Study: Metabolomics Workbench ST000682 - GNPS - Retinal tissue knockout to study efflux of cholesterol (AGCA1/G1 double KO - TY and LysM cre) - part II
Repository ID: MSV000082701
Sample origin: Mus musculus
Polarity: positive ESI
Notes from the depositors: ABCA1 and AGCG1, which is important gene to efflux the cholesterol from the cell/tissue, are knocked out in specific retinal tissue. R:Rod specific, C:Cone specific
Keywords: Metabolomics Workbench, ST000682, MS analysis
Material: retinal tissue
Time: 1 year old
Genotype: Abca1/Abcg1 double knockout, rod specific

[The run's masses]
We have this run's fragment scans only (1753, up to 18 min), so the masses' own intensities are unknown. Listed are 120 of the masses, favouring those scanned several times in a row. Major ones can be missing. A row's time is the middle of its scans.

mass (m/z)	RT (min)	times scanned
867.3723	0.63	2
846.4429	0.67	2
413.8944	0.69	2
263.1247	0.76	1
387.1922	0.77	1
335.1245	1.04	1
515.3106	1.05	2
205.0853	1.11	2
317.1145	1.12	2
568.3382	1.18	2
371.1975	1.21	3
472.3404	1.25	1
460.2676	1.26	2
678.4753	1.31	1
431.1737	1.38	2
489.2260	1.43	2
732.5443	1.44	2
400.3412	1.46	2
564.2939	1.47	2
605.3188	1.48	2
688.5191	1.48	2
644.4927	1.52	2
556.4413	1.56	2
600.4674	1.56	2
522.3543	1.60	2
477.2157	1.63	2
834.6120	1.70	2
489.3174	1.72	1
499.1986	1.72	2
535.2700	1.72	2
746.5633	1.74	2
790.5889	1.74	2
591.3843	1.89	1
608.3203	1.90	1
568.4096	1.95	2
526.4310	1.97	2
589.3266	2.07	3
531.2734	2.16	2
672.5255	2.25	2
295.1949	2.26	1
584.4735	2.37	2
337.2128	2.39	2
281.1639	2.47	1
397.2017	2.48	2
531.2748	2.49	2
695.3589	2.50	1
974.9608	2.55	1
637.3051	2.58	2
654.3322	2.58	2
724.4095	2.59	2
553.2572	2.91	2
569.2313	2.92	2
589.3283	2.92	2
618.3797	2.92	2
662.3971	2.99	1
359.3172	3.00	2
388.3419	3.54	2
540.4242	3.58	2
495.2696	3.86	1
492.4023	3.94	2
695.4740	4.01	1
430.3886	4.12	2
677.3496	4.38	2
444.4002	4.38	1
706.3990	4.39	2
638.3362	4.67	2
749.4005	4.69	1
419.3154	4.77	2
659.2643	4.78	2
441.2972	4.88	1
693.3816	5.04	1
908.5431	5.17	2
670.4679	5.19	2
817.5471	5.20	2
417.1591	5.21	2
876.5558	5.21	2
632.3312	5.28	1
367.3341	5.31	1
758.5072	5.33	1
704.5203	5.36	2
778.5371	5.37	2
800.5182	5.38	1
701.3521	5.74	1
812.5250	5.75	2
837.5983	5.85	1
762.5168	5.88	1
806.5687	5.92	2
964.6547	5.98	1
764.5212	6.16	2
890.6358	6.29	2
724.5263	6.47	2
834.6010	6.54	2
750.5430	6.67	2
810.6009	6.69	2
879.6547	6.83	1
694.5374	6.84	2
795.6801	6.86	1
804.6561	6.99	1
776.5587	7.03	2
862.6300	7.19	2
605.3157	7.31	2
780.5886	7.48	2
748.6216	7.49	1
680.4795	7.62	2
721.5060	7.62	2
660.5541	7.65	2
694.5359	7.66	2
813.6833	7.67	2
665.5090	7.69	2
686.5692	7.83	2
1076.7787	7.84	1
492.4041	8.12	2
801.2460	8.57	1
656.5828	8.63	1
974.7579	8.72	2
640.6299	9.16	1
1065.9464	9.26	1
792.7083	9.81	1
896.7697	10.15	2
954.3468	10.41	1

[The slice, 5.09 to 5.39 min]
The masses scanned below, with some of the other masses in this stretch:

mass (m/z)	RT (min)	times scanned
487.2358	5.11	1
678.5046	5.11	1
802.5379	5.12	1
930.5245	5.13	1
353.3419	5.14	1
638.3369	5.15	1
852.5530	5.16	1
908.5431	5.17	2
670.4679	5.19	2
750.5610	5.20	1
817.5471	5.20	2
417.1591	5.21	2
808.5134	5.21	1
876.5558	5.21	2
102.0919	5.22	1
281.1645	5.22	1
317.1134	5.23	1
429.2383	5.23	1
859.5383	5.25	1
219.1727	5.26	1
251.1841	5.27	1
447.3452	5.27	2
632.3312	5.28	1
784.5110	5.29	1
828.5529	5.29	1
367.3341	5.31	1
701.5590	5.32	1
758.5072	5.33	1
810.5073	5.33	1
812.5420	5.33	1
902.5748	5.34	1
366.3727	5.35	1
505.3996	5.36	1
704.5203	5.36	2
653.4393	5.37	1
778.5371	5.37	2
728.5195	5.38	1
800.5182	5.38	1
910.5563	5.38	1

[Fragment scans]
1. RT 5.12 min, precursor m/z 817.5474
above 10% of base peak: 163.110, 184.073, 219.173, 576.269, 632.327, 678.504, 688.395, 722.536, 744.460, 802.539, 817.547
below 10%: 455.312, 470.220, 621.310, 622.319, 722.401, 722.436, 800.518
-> Ion formula probably C48H73N4O7+. A better scan would help confirm this. (p = 0.70).
Fragment ions:
163.110 = C9H13N3+•
576.269 = C32H38N3O7+
678.504 = C38H68N3O7+ (loss of C10H5N)
688.395 = C40H54N3O7+ (loss of C8H19N)
722.536 = C45H72NO6+ (loss of C3HN3O)
744.460 = C44H62N3O7+ (loss of C4H11N)
800.518 = C48H70N3O7+ (loss of NH3)
817.547 = precursor

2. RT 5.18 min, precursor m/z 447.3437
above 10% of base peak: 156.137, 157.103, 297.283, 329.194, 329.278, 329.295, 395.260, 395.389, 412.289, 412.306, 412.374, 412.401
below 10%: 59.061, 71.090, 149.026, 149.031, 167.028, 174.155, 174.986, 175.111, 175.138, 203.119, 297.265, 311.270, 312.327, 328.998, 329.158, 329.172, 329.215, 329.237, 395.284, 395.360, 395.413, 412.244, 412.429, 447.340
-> Mass differences fit H2O + NH3 to 412.306. By mass alone: 59.061 C2H7N2+. Formula: undetermined. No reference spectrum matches.

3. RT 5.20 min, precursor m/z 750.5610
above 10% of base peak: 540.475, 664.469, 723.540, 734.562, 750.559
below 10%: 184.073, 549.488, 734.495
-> Tentative formulas, best first: C40H81NO9P+, score 0.19. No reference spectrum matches.

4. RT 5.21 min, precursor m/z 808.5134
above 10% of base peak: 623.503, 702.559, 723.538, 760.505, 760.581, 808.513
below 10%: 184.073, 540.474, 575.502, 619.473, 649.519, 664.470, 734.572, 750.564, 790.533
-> PS 38:6, C44H74NO10P, [M+H]+; phosphatidylserine by its class-specific fragments.
Fragment ions:
664.470 = C38H67NO6P+ (loss of C6H8O4)
808.513 = precursor

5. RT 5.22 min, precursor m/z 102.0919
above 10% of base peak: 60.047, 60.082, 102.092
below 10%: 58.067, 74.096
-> Ion formula probably C5H12NO+.

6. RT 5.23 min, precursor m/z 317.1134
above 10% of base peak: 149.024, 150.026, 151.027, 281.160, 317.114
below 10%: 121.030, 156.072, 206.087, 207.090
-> Ion formula C16H22KO4+; adduct and structure open. Some main peaks are unassigned, so the spectrum may be mixed.

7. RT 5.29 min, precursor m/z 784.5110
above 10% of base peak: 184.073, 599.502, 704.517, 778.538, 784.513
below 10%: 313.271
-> PS 36:4, C42H74NO10P, [M+H]+; phosphatidylserine by its class-specific fragments. Sum composition; the individual chains are not resolved.
Fragment ions:
599.502 = C39H67O4+ (loss of C3H8NO6P)
784.513 = precursor

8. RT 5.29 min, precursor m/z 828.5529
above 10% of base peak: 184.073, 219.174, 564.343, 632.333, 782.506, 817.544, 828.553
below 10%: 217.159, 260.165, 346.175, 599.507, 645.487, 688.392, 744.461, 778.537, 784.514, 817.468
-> Fragments are those of a phosphatidylcholine. Mass fits PC 40:9, C48H78NO8P, as [M+H]+.
Fragment ions:
184.073 = C5H15NO4P+
217.159 = C15H21O+
219.174 = C15H23O+
260.165 = C16H22NO2+
564.343 = C31H51NO6P+
632.333 = C34H51NO8P+ (loss of C14H28)
744.461 = C42H67NO8P+ (loss of C6H12)
778.537 = C44H77NO8P+ (loss of C4H2)
828.553 = precursor

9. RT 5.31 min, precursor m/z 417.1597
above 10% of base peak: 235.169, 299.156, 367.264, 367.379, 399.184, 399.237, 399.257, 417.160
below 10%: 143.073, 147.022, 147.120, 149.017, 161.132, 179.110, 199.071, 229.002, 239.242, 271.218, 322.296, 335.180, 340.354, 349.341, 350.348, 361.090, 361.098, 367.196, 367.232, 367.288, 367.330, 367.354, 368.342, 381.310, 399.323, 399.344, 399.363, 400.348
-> Mass differences fit C4H8 to 361.098. By mass alone: 161.132 C12H17+. Formula: undetermined. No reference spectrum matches.

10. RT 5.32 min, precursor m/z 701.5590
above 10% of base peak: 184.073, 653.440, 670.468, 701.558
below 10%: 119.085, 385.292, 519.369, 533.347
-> SM 34:2;O2, C39H77N2O6P, [M+H]+; sphingomyelin by its class-specific fragments.
Fragment ions:
119.085 = C9H11+
184.073 = C5H15NO4P+
701.558 = precursor

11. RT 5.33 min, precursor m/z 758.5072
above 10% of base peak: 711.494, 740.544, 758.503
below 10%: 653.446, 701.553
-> Tentatively the lipid PC O-34:6 (C42H74NO7P, [M+Na]+). This ion alone may not settle the call. (p = 0.59).
Fragment ions:
711.494 = C41H71NNaO5P+•
758.503 = precursor

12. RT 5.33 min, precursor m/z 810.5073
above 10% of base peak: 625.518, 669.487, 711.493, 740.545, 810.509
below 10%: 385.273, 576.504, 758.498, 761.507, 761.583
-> Level 3: PE 42:11 | C47H72NO8P | [M+H]+. Only the total of carbons and double bonds is known.
Fragment ions:
625.518 = C41H69O4+ (loss of C6H4NO4P)
669.487 = C45H65O4+ (loss of C2H8NO4P)
810.509 = precursor

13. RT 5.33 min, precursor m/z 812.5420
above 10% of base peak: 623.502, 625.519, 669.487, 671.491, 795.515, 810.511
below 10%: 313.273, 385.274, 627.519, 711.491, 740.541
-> Ion formula probably C44H79NO10P+. A better scan would help confirm this. (p = 0.72).
Fragment ions:
385.274 = C25H37O3+
627.519 = C37H71O7+ (loss of C7H8NO3P)
795.515 = C44H76O10P+ (loss of NH3)

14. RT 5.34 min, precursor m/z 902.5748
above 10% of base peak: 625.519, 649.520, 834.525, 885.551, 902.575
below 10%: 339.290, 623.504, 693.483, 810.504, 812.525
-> Ion formula C47H85NO13P+; adduct and structure open. (p = 1.00). Likely class: Glycerophospholipids.
Fragment ions:
339.290 = C21H39O3+
834.525 = C46H77NO10P+
885.551 = C47H82O13P+ (loss of NH3)
902.575 = precursor

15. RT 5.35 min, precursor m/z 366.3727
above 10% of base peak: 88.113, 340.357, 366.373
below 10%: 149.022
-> Tentative formulas, best first: C24H48NO+, score 0.89. The first would be C24H47NO as [M+H]+. If C24H48NO+: fragment formulas: 340.357 C22H46NO+, 88.113 C5H14N+. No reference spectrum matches.

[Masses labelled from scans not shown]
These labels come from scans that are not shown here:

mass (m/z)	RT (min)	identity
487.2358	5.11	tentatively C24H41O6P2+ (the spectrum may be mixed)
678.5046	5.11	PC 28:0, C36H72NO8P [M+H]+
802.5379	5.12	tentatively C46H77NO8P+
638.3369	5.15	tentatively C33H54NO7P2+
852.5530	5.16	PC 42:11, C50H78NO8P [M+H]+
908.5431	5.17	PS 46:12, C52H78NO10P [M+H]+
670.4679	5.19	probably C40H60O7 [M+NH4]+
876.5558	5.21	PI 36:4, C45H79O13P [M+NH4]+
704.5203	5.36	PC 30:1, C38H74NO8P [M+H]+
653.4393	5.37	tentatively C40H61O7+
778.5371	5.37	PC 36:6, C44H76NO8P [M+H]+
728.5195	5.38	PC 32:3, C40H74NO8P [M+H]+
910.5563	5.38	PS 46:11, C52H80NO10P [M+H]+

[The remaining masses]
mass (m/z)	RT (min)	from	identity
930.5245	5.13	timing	probably [M+Na]+ of the molecule that gives 908.5431 (PS 46:12)
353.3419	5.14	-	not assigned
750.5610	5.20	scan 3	not assigned
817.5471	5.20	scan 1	tentatively C48H73N4O7+
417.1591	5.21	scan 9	not assigned
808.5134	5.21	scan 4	PS 38:6, C44H74NO10P [M+H]+
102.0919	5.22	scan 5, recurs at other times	tentatively C5H12NO+ (perhaps background, or a peak's tail)
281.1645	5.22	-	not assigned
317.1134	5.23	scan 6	probably C16H22KO4+ (the spectrum may be mixed)
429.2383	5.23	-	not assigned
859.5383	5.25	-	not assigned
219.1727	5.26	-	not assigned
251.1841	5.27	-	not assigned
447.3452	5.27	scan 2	not assigned
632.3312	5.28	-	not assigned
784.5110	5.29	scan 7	PS 36:4, C42H74NO10P [M+H]+
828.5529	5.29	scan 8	PC 40:9, C48H78NO8P [M+H]+
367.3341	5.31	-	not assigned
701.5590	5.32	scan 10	SM 34:2;O2, C39H77N2O6P [M+H]+
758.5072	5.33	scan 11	tentatively PC O-34:6, C42H74NO7P [M+Na]+
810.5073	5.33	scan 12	PE 42:11, C47H72NO8P [M+H]+
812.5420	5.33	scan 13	tentatively C44H79NO10P+
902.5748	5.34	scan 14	C47H85NO13P+
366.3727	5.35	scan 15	not assigned
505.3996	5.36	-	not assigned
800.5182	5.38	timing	probably [M+Na]+ of the molecule that gives 778.5371 (PC 36:6)

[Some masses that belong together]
- At 5.17 min, 2 masses probably come from one molecule, PS 46:12 (C52H78NO10P): 908.5431 [M+H]+ and 930.5245 [M+Na]+.
- At 5.37 min, 2 masses probably come from one molecule, PC 36:6 (C44H76NO8P): 778.5371 [M+H]+ and 800.5182 [M+Na]+.